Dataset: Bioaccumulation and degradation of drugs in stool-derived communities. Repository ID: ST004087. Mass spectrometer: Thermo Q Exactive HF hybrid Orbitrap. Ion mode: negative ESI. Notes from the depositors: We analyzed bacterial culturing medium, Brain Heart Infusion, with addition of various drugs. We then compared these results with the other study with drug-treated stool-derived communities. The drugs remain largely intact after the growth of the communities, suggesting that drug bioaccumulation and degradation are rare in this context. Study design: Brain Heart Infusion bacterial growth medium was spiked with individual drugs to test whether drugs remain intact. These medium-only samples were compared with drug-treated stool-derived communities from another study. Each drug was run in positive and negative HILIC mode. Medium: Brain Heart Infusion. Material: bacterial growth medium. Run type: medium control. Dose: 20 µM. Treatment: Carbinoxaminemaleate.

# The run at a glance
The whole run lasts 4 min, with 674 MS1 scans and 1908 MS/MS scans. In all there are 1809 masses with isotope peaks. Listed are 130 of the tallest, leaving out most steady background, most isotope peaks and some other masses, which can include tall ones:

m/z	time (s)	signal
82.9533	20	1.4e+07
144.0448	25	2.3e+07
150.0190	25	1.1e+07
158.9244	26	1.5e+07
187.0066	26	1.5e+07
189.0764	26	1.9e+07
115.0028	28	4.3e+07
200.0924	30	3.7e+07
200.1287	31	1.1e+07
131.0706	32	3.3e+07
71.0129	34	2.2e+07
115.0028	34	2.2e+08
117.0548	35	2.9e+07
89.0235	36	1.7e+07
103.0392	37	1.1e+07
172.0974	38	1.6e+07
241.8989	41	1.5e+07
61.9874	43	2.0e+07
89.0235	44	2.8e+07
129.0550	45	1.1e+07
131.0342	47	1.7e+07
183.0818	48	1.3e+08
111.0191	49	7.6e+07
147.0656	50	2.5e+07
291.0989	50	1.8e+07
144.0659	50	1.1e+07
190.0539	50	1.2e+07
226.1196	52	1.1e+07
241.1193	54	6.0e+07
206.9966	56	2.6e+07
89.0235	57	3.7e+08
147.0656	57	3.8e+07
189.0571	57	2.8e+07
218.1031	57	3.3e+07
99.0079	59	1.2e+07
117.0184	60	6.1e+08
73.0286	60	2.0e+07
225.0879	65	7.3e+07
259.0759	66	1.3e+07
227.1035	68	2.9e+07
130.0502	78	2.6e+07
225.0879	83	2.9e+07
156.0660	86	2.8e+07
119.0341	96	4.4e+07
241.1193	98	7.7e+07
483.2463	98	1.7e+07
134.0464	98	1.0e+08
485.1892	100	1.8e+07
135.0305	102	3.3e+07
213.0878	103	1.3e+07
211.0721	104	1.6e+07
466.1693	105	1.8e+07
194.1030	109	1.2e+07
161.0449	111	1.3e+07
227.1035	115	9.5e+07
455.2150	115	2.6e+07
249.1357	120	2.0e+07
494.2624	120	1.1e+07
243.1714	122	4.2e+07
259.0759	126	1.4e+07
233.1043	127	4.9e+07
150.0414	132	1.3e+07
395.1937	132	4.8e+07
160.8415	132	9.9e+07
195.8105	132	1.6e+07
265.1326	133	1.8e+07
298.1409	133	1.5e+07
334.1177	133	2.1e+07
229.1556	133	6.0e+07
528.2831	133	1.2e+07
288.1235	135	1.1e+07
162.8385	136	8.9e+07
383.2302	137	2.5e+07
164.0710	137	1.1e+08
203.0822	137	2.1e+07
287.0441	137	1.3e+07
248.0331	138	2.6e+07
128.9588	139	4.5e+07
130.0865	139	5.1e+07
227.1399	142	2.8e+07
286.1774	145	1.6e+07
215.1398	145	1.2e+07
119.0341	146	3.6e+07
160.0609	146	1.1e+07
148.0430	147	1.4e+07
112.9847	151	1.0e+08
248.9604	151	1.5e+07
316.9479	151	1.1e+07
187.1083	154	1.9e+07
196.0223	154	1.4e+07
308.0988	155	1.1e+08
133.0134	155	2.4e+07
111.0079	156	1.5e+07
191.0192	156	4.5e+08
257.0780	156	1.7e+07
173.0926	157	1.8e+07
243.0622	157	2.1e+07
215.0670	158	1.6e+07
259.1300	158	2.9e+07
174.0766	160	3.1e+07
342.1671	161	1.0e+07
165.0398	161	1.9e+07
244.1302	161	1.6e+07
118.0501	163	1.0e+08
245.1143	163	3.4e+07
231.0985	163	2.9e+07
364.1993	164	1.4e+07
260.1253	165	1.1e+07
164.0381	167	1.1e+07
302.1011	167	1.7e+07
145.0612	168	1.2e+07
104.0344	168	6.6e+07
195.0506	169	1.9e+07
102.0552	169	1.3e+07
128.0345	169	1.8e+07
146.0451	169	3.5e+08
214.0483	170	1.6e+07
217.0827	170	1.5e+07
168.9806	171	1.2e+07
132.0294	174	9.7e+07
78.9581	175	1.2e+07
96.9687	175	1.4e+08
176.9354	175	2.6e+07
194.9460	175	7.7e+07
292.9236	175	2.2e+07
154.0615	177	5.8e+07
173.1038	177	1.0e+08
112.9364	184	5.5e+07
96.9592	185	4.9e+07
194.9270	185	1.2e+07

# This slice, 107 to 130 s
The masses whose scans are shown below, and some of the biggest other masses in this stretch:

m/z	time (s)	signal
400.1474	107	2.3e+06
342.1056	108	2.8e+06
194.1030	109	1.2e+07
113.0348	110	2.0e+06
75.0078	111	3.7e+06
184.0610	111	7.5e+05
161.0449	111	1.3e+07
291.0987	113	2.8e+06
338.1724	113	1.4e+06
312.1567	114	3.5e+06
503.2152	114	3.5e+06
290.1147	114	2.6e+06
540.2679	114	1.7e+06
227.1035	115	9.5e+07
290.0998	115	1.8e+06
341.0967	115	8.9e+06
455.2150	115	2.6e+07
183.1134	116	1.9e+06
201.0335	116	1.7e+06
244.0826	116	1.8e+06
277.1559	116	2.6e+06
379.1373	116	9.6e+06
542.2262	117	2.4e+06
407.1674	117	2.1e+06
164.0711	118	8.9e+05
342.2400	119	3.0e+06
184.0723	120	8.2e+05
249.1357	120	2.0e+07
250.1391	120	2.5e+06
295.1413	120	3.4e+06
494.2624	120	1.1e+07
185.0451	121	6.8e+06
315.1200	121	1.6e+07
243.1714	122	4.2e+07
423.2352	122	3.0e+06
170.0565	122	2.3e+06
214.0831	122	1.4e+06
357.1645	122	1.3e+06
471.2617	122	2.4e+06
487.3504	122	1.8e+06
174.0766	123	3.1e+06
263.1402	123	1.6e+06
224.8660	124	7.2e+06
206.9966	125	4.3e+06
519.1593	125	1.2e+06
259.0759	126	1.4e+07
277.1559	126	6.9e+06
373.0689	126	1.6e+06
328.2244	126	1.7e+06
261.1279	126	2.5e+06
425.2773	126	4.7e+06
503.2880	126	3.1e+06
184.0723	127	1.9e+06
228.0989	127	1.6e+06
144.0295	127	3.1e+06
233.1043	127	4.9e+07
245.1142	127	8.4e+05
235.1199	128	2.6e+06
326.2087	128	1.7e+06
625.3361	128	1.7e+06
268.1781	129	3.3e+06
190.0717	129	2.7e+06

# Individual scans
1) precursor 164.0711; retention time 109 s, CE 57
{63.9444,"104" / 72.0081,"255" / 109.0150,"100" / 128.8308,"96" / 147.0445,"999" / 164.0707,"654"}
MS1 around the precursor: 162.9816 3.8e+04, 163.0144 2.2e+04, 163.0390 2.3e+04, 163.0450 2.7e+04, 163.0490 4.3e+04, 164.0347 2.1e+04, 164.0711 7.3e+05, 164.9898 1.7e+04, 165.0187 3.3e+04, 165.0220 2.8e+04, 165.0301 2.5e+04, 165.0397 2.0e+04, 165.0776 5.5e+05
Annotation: Ion C9H10NO2-, likely [M-H]- of C9H11NO2; structure open.
Annotated peaks:
164.0707 C9H10NO2- (precursor)
147.0445 C9H7O2- (loss of NH3)
72.0081 C2H2NO2- (loss of C7H8)
Chance of each structure for C9H11NO2 [M-H]-:
Phenylalanine, NC(Cc1ccccc1)C(=O)O: 0.41
not listed: 0.59

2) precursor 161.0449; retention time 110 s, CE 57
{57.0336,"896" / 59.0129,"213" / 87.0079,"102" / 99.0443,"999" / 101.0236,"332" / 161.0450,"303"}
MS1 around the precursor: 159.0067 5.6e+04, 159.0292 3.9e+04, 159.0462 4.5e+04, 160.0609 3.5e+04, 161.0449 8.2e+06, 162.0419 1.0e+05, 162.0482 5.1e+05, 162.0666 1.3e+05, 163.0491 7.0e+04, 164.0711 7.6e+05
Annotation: Composition C6H9O5-; not identified further. Class: Fatty Acyls.
Annotated peaks:
161.0450 C6H9O5- (precursor)
101.0236 C4H5O3- (loss of C2H4O2)
99.0443 C5H7O2- (loss of CH2O3)
87.0079 C3H3O3- (loss of C3H6O2)
59.0129 C2H3O2- (loss of C4H6O3)
57.0336 C3H5O- (loss of C3H4O4)

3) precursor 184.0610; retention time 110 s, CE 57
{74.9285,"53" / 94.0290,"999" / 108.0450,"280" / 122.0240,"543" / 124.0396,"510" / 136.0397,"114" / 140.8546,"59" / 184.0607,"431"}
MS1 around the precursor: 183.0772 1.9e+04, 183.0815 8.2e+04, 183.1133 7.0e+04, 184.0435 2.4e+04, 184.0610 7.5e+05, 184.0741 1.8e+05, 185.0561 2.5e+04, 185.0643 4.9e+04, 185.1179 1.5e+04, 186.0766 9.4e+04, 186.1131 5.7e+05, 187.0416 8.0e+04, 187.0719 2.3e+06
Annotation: Composition C8H10NO4-; not identified further.
Annotated peaks:
184.0607 C8H10NO4- (precursor)
136.0397 C7H6NO2- (loss of CH4O2)
124.0396 C6H6NO2- (loss of C2H4O2)
122.0240 C6H4NO2- (loss of C2H6O2)
108.0450 C6H6NO- (loss of C2H4O3)
94.0290 C5H4NO- (loss of C3H6O3)

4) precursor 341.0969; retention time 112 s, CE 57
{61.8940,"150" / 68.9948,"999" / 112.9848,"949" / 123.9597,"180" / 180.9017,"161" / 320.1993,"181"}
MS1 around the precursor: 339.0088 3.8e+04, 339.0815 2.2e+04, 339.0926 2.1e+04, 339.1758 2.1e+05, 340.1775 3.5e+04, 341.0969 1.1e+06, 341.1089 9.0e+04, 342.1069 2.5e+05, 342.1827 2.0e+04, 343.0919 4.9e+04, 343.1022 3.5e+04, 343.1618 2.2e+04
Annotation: Composition C12H16F3N2O6-; not identified further. Class: Carboxylic acids and derivatives. Another ion of the same compound would help confirm this.
Annotated peaks:
112.9848 C2F3O2-
68.9948 CF3-

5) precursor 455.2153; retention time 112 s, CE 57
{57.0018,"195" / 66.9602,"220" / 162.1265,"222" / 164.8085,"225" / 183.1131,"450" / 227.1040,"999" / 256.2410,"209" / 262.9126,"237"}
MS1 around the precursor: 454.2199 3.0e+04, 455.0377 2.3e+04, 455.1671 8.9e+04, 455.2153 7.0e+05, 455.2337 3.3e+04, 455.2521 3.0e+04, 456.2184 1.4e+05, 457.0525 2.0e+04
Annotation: Composition C20H31N4O8-; not identified further. Class: Carboxylic acids and derivatives. Another ion of the same compound would help confirm this.
Annotated peaks:
183.1131 C9H15N2O2-
162.1265 C11H16N-

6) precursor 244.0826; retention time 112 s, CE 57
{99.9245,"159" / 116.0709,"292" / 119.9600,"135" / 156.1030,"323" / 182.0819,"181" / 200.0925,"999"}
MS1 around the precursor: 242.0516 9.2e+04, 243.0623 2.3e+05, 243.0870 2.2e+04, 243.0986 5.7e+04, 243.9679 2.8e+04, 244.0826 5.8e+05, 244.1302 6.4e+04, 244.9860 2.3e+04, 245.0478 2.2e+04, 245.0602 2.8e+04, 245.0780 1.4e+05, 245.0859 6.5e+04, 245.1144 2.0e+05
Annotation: Ion C10H14NO6-, likely [M-H]- of C10H15NO6; structure open. Class: Carboxylic acids and derivatives.
Annotated peaks:
200.0925 C9H14NO4- (loss of CO2)
182.0819 C9H12NO3- (loss of CH2O3)
156.1030 C8H14NO2- (loss of C2O4)
116.0709 C5H10NO2- (loss of C5H4O4)

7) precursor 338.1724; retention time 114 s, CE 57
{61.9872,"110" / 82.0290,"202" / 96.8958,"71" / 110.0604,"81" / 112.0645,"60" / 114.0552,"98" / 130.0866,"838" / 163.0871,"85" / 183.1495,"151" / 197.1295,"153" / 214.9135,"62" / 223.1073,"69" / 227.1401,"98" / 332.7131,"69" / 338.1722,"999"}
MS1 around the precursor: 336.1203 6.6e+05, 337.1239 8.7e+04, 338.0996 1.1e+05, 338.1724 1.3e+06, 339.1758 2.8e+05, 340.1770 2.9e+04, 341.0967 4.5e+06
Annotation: Composition C16H24N3O5-; not identified further.
Annotated peaks:
338.1722 C16H24N3O5- (precursor)
227.1401 C11H19N2O3- (loss of C5H5NO2)
223.1073 C11H15N2O3- (loss of C5H9NO2)
197.1295 C10H17N2O2- (loss of C6H7NO3)
183.1495 C10H19N2O- (loss of C6H5NO4)
163.0871 C9H11N2O- (loss of C7H13NO4)
130.0866 C6H12NO2-
114.0552 C5H8NO2-
110.0604 C6H8NO-
82.0290 C4H4NO-

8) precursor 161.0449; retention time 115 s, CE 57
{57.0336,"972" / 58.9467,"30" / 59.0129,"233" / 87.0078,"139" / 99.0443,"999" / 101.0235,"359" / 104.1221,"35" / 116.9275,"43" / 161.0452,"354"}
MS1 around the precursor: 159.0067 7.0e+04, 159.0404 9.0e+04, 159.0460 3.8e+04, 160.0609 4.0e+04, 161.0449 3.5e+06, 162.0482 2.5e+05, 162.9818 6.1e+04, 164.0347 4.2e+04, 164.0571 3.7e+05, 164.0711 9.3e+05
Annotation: Composition C6H9O5-; not identified further. Class: Fatty Acyls.
Annotated peaks:
161.0452 C6H9O5- (precursor)
101.0235 C4H5O3- (loss of C2H4O2)
99.0443 C5H7O2- (loss of CH2O3)
87.0078 C3H3O3- (loss of C3H6O2)
59.0129 C2H3O2- (loss of C4H6O3)
57.0336 C3H5O- (loss of C3H4O4)

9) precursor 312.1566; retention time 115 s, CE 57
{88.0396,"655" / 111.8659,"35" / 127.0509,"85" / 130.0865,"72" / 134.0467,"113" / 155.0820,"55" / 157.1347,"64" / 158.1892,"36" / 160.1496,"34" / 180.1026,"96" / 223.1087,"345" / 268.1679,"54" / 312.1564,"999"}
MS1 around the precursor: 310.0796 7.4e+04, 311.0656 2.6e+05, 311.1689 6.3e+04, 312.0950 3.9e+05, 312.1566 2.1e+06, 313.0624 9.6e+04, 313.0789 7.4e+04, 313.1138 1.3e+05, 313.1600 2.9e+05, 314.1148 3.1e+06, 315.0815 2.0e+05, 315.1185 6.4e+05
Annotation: Composition C14H22N3O5-; not identified further.
Annotated peaks:
312.1564 C14H22N3O5- (precursor)
223.1087 C11H15N2O3- (loss of C3H7NO2)
180.1026 C10H14NO2- (loss of C4H8N2O3)
157.1347 C8H17N2O- (loss of C6H5NO4)
155.0820 C7H11N2O2- (loss of C7H11NO3)
130.0865 C6H12NO2- (loss of C8H10N2O3)
127.0509 C5H7N2O2- (loss of C9H15NO3)
88.0396 C3H6NO2-

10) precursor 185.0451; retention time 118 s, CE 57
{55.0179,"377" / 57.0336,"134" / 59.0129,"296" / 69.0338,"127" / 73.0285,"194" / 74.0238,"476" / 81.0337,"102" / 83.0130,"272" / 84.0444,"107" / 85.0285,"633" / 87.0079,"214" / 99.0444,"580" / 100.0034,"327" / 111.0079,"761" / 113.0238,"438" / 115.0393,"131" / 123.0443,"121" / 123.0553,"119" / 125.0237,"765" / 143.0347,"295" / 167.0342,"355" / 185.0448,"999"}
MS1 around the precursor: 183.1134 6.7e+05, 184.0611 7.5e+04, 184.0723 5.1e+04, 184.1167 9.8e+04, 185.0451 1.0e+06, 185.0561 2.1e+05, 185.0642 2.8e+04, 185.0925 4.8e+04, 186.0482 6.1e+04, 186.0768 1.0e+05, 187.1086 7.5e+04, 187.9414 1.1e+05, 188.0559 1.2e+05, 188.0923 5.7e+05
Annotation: Precursor ion composition C8H9O5-; no structure assigned.
Annotated peaks:
185.0448 C8H9O5- (precursor)
167.0342 C8H7O4- (loss of H2O)
143.0347 C6H7O4- (loss of C2H2O)
125.0237 C6H5O3- (loss of C2H4O2)
123.0443 C7H7O2- (loss of CH2O3)
115.0393 C5H7O3- (loss of C3H2O2)
113.0238 C5H5O3- (loss of C3H4O2)
111.0079 C5H3O3- (loss of C3H6O2)
99.0444 C5H7O2- (loss of C3H2O3)
87.0079 C3H3O3- (loss of C5H6O2)
85.0285 C4H5O2- (loss of C4H4O3)
83.0130 C4H3O2- (loss of C4H6O3)
81.0337 C5H5O- (loss of C3H4O4)
73.0285 C3H5O2- (loss of C5H4O3)
69.0338 C4H5O- (loss of C4H4O4)
59.0129 C2H3O2- (loss of C6H6O3)
57.0336 C3H5O- (loss of C5H4O4)
55.0179 C3H3O- (loss of C5H6O4)

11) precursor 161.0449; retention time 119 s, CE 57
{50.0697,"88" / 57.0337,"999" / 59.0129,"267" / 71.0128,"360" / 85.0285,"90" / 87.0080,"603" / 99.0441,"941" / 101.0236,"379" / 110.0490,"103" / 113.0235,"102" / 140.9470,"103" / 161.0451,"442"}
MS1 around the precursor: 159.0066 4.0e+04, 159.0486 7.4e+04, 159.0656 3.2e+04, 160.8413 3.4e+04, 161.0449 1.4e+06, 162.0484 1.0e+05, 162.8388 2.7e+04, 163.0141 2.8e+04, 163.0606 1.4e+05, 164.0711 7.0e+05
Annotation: Composition C6H9O5-; not identified further.
Annotated peaks:
161.0451 C6H9O5- (precursor)
113.0235 C5H5O3- (loss of CH4O2)
101.0236 C4H5O3- (loss of C2H4O2)
99.0441 C5H7O2- (loss of CH2O3)
87.0080 C3H3O3- (loss of C3H6O2)
85.0285 C4H5O2- (loss of C2H4O3)
71.0128 C3H3O2- (loss of C3H6O3)
59.0129 C2H3O2- (loss of C4H6O3)
57.0337 C3H5O- (loss of C3H4O4)

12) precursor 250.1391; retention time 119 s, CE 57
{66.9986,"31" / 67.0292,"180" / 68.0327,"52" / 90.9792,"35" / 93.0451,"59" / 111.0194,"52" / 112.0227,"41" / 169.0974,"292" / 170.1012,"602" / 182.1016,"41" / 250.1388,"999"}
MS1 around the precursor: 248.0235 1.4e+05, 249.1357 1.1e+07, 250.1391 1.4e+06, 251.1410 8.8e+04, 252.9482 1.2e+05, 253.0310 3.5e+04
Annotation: Composition C12H17N4O2-; not identified further. What was isolated is the M+1 isotope of that ion.

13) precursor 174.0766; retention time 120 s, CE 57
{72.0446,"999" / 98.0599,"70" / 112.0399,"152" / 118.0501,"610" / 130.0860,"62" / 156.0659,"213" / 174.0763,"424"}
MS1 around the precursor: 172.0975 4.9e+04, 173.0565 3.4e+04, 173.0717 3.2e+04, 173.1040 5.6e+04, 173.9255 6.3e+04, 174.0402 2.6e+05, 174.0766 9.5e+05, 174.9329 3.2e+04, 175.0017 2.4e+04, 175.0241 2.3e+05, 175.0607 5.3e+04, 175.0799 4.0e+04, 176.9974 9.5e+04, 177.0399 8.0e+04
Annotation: Composition C7H12NO4-; not identified further. Class: Carboxylic acids and derivatives.
Annotated peaks:
174.0763 C7H12NO4- (precursor)
156.0659 C7H10NO3- (loss of H2O)
130.0860 C6H12NO2- (loss of CO2)
118.0501 C4H8NO3- (loss of C3H4O)
112.0399 C5H6NO2- (loss of C2H6O2)
98.0599 C5H8NO- (loss of C2H4O3)
72.0446 C3H6NO- (loss of C4H6O3)

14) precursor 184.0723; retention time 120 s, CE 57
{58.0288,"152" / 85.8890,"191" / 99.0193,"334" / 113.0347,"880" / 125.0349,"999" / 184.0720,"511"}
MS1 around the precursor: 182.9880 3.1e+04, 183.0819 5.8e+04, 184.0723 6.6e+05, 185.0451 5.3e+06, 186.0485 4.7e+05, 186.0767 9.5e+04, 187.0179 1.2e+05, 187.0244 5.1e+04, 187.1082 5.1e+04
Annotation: Ion C7H10N3O3-, likely [M-H]- of C7H11N3O3; structure open. Class: Carboxylic acids and derivatives.
Annotated peaks:
184.0720 C7H10N3O3- (precursor)
125.0349 C5H5N2O2- (loss of C2H5NO)
113.0347 C4H5N2O2- (loss of C3H5NO)
99.0193 C3H3N2O2- (loss of C4H7NO)
58.0288 C2H4NO- (loss of C5H6N2O2)
Chance of each structure for C7H11N3O3 [M-H]-:
3-[(2S)-3,6-dioxopiperazin-2-yl]propanamide, NC(=O)CCC1NC(=O)CNC1=O (in silico): 0.15
2-(5-methyl-3,6-dioxopiperazin-2-yl)acetamide, CC1NC(=O)C(CC(N)=O)NC1=O: 0.03
not listed: 0.82

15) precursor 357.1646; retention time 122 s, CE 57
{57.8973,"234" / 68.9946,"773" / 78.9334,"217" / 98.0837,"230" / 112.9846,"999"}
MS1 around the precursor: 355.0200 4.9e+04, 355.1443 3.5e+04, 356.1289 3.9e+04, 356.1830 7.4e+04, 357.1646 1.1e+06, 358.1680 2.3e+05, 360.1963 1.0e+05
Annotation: Composition C14H24F3N2O5-; not identified further. Class: Carboxylic acids and derivatives. Another ion of the same compound would help confirm this.
Annotated peaks:
112.9846 C2F3O2-
68.9946 CF3-

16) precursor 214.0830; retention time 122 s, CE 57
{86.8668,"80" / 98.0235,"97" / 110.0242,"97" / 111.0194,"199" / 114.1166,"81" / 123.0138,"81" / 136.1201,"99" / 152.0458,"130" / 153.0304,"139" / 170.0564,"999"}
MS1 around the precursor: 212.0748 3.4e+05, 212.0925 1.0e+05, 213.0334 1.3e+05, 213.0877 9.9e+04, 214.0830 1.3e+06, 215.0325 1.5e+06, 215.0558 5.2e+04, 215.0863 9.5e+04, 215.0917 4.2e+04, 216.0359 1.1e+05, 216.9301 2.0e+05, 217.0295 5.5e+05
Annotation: Ion C8H12N3O4-, likely [M-H]- of C8H13N3O4; structure open.
Annotated peaks:
170.0564 C6H8N3O3- (loss of C2H4O)
153.0304 C6H5N2O3- (loss of C2H7NO)
152.0458 C6H6N3O2- (loss of C2H6O2)
111.0194 C4H3N2O2- (loss of C4H9NO2)
110.0242 C5H4NO2- (loss of C3H8N2O2)
98.0235 C4H4NO2- (loss of C4H8N2O2)

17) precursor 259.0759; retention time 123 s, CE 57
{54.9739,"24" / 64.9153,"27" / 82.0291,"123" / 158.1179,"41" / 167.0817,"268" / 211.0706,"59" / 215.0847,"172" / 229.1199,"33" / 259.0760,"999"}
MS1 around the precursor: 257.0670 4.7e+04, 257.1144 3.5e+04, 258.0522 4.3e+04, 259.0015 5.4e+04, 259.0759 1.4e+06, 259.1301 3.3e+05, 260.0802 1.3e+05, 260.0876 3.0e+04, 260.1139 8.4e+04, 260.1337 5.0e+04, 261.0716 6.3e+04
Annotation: [M-H]- of C10H16N2O4S; probably PyroGlu-Met, CSCCC(NC(=O)C1CCC(=O)N1)C(=O)O or a near isomer.
Annotated peaks:
259.0760 C10H15N2O4S- (precursor)
215.0847 C9H15N2O2S- (loss of CO2)
211.0706 C9H11N2O4- (loss of CH4S)
167.0817 C8H11N2O2- (loss of C2H4O2S)
82.0291 C4H4NO- (loss of C6H11NO3S)

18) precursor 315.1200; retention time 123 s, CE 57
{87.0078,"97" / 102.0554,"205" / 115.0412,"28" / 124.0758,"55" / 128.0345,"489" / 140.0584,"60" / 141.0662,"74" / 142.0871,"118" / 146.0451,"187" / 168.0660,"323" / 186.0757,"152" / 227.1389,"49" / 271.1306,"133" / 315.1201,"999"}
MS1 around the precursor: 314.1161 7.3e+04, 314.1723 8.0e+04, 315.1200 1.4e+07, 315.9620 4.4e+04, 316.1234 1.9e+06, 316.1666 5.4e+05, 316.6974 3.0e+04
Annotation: Composition C13H19N2O7-; not identified further. Class: Carboxylic acids and derivatives.
Annotated peaks:
315.1201 C13H19N2O7- (precursor)
227.1389 C11H19N2O3- (loss of C2O4)
186.0757 C8H12NO4- (loss of C5H7NO3)
168.0660 C8H10NO3- (loss of C5H9NO4)
146.0451 C5H8NO4- (loss of C8H11NO3)
142.0871 C7H12NO2- (loss of C6H7NO5)
141.0662 C6H9N2O2- (loss of C7H10O5)
128.0345 C5H6NO3- (loss of C8H13NO4)
124.0758 C7H10NO- (loss of C6H9NO6)
102.0554 C4H8NO2-
87.0078 C3H3O3-

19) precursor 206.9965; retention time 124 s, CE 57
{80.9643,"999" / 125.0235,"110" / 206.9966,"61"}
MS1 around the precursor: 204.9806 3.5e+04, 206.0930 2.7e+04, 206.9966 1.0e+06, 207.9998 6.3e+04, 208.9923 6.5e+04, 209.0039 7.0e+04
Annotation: Composition C6H7O6S-; not identified further.
Annotated peaks:
206.9966 C6H7O6S- (precursor)
125.0235 C6H5O3- (loss of H2O3S)
80.9643 HO3S- (loss of C6H6O3)

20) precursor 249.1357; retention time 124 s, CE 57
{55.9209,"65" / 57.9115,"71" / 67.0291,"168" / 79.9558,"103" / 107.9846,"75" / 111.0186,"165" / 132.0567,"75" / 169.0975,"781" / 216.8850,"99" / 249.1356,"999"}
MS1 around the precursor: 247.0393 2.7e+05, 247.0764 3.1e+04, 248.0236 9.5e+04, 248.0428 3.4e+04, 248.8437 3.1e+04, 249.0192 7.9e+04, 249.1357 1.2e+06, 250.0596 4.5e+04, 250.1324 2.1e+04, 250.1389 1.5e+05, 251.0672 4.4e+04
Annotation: Ion C12H17N4O2-, likely [M-H]- of C12H18N4O2; structure open. Class: Carboxylic acids and derivatives.
Annotated peaks:
249.1356 C12H17N4O2- (precursor)
169.0975 C8H13N2O2- (loss of C4H4N2)
132.0567 C7H6N3- (loss of C5H11NO2)
111.0186 C4H3N2O2- (loss of C8H14N2)
67.0291 C3H3N2- (loss of C9H14N2O2)
Chance of each structure for C12H18N4O2 [M-H]-:
Cyclo(histidyl-leucyl), CC(C)CC1NC(=O)C(Cc2cnc[nH]2)NC1=O: 0.46
3-tert-butyl-6-(1H-imidazol-5-ylmethyl)piperazine-2,5-dione, CC(C)(C)C1NC(=O)C(Cc2cnc[nH]2)NC1=O: 0.08
3-butyl-6-(1H-imidazol-5-ylmethyl)piperazine-2,5-dione, CCCCC1NC(=O)C(Cc2cnc[nH]2)NC1=O: 0.04
not listed: 0.42

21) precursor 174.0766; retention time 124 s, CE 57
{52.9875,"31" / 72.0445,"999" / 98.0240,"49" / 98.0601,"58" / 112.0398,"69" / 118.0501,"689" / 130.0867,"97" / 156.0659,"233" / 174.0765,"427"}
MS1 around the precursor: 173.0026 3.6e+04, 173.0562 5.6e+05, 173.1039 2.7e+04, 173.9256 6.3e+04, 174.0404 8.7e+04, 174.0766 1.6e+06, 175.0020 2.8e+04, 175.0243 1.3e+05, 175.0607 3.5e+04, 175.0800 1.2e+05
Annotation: Composition C7H12NO4-; not identified further. Class: Carboxylic acids and derivatives.
Annotated peaks:
174.0765 C7H12NO4- (precursor)
156.0659 C7H10NO3- (loss of H2O)
130.0867 C6H12NO2- (loss of CO2)
118.0501 C4H8NO3- (loss of C3H4O)
112.0398 C5H6NO2- (loss of C2H6O2)
98.0601 C5H8NO- (loss of C2H4O3)
98.0240 C4H4NO2- (loss of C3H8O2)
72.0445 C3H6NO- (loss of C4H6O3)

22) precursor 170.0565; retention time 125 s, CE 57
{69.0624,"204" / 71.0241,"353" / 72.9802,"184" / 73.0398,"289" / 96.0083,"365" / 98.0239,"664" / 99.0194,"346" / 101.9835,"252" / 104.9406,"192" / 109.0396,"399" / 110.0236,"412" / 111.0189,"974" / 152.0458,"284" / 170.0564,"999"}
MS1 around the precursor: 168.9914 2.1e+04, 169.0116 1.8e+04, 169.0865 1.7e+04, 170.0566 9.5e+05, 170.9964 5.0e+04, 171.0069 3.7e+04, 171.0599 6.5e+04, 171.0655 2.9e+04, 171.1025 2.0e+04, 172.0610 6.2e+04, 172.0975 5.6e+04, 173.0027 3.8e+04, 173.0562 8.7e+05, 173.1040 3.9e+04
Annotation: Elutes with scan 16, whose fragments include this mass, so it may be a piece broken off in the ion source. Going by this scan only: Composition C6H8N3O3-; not identified further. Class: Carboxylic acids and derivatives.
Annotated peaks:
170.0564 C6H8N3O3- (precursor)
152.0458 C6H6N3O2- (loss of H2O)
111.0189 C4H3N2O2- (loss of C2H5NO)
110.0236 C5H4NO2- (loss of CH4N2O)
109.0396 C5H5N2O- (loss of CH3NO2)
99.0194 C3H3N2O2- (loss of C3H5NO)
98.0239 C4H4NO2- (loss of C2H4N2O)
96.0083 C4H2NO2- (loss of C2H6N2O)
73.0398 C2H5N2O- (loss of C4H3NO2)
71.0241 C2H3N2O- (loss of C4H5NO2)

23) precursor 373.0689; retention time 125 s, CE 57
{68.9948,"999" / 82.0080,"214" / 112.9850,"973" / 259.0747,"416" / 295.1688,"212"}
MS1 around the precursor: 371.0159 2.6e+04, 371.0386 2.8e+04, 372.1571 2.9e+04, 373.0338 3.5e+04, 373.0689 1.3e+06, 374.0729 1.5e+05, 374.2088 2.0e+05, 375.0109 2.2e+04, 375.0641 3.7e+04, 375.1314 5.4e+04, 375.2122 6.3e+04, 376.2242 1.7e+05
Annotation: Elutes with scan 17, and together they fit one molecule, C10H16N2O4S, as [M-H]- there and [M+CF3COO]- here. The ion is then C12H16F3N2O6S-.
Annotated peaks:
82.0080 C4HFN-
68.9948 CF3-

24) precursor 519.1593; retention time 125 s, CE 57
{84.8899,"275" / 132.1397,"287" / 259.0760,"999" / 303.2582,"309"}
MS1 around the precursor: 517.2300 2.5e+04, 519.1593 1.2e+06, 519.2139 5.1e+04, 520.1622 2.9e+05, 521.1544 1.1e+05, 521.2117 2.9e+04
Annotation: Appears at about the same time as scan 17, and the two masses fit one molecule, C10H16N2O4S, as [M-H]- there and [2M-H]- here. The ion is then C20H31N4O8S2-.
Annotated peaks:
132.1397 C7H18NO-

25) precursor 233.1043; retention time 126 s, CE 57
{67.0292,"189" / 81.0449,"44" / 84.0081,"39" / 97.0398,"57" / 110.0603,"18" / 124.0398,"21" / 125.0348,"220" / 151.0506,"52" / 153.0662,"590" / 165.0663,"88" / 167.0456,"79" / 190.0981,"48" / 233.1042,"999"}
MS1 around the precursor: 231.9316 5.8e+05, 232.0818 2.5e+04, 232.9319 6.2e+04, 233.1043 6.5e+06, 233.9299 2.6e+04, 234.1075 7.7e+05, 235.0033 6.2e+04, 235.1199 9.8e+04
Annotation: Level 3: C11H14N4O2 | [M-H]- | Cyclo(his-pro) or isomer | C1CCN2C(=O)C(Cc3cnc[nH]3)NC(=O)C12. Class: Organic acids and derivatives > Carboxylic acids and derivatives.
Annotated peaks:
233.1042 C11H13N4O2- (precursor)
190.0981 C10H12N3O- (loss of HNCO)
165.0663 C8H9N2O2- (loss of C3H4N2)
153.0662 C7H9N2O2- (loss of C4H4N2)
151.0506 C7H7N2O2- (loss of C4H6N2)
125.0348 C5H5N2O2- (loss of C6H8N2)
97.0398 C4H5N2O- (loss of C7H8N2O)
84.0081 C3H2NO2- (loss of C8H11N3)
81.0449 C4H5N2- (loss of C7H8N2O2)
67.0292 C3H3N2- (loss of C8H10N2O2)

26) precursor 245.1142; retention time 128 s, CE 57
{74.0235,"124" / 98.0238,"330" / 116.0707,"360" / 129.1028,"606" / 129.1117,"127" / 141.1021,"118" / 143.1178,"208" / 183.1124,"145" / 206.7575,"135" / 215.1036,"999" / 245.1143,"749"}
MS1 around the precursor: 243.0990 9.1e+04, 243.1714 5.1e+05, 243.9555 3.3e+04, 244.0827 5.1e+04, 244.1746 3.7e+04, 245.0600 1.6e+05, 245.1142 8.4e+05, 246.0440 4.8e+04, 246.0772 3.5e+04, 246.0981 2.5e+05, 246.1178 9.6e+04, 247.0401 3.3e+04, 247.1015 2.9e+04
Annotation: Ion C10H17N2O5-, likely [M-H]- of C10H18N2O5; structure open. Class: Carboxylic acids and derivatives.
Annotated peaks:
245.1143 C10H17N2O5- (precursor)
215.1036 C9H15N2O4- (loss of CH2O)
183.1124 C9H15N2O2- (loss of CH2O3)
143.1178 C7H15N2O- (loss of C3H2O4)
141.1021 C7H13N2O- (loss of C3H4O4)
129.1028 C6H13N2O- (loss of C4H4O4)
116.0707 C5H10NO2- (loss of C5H7NO3)
98.0238 C4H4NO2- (loss of C6H13NO3)
74.0235 C2H4NO2- (loss of C8H13NO3)
Chance of each structure for C10H18N2O5 [M-H]-:
CC(=O)NC(CO)C(=O)NC(C(=O)O)C(C)C (in silico): 0.17
not listed: 0.83

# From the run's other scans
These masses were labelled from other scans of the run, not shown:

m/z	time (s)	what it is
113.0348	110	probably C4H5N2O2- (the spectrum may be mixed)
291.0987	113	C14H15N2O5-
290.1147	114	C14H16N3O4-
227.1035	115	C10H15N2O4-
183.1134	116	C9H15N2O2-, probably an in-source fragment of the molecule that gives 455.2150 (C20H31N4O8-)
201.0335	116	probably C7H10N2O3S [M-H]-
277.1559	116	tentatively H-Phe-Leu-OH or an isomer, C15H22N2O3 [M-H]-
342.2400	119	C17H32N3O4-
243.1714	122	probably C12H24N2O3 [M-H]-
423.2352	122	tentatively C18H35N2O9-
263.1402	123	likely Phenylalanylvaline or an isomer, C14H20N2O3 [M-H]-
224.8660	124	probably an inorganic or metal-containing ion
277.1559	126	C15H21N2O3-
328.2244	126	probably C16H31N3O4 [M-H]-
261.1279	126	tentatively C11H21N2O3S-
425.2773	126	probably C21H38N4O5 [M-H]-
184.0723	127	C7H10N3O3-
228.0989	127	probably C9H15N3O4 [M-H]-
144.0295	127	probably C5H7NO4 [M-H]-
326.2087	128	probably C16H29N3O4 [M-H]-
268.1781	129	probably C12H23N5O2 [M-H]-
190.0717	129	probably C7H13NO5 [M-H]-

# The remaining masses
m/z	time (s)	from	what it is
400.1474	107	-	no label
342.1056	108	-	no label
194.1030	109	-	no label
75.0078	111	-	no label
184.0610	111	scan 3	C8H10NO4-
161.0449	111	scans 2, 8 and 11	C6H9O5-
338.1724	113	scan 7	C16H24N3O5-
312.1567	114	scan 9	C14H22N3O5-
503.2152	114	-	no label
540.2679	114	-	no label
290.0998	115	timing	probably [M+NO3]- of the molecule that gives 227.1035 (C10H16N2O4)
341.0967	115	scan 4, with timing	probably [M+CF3COO]- of the molecule that gives 227.1035 (C10H16N2O4)
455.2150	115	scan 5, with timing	probably [2M-H]- of the molecule that gives 227.1035 (C10H16N2O4)
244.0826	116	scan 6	probably C10H15NO6 [M-H]-
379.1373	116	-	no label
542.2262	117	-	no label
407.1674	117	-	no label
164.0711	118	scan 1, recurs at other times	probably C9H11NO2 [M-H]- (perhaps background, or a peak's tail)
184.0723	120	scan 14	probably C7H11N3O3 [M-H]-
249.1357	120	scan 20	probably C12H18N4O2 [M-H]-
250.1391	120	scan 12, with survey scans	probably an isotope peak of 249.1357
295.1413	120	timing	probably [M+HCOO]- of the molecule that gives 249.1357 (C12H18N4O2)
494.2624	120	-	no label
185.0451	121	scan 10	C8H9O5-
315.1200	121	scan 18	C13H19N2O7-
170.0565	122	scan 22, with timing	C6H8N3O3-, probably an in-source fragment of the molecule that gives 214.0831 (C8H13N3O4)
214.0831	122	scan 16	probably C8H13N3O4 [M-H]-
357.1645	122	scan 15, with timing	probably [M+CF3COO]- of the molecule that gives 243.1714 (C12H24N2O3)
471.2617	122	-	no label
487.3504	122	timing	probably [2M-H]- of the molecule that gives 243.1714 (C12H24N2O3)
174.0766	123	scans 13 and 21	C7H12NO4-
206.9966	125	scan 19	C6H7O6S-
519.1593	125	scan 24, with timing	probably [2M-H]- of the molecule that gives 259.0759 (likely PyroGlu-Met or an isomer)
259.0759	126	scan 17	likely PyroGlu-Met or an isomer, C10H16N2O4S [M-H]-
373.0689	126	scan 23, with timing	probably [M+CF3COO]- of the molecule that gives 259.0759 (likely PyroGlu-Met or an isomer)
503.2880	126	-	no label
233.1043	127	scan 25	tentatively Cyclo(his-pro) or an isomer, C11H14N4O2 [M-H]-
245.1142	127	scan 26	probably C10H18N2O5 [M-H]-
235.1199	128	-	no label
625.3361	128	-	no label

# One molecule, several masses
- At 115 s, 4 masses probably come from one molecule, C10H16N2O4: 227.1035 [M-H]-, 290.0998 [M+NO3]-, 341.0967 [M+CF3COO]- and 455.2150 [2M-H]-.
- At 120 s, 2 masses probably come from one molecule, C12H18N4O2: 249.1357 [M-H]- and 295.1413 [M+HCOO]-.
- At 122 s, 3 masses probably come from one molecule, C12H24N2O3: 243.1714 [M-H]-, 357.1645 [M+CF3COO]- and 487.3504 [2M-H]-.
- At 122 s, 2 masses probably come from one molecule, C8H13N3O4: 214.0831 [M-H]- and 170.0565 fragment.
- At 126 s, 3 masses probably come from one molecule, likely PyroGlu-Met or an isomer (C10H16N2O4S): 259.0759 [M-H]-, 373.0689 [M+CF3COO]- and 519.1593 [2M-H]-.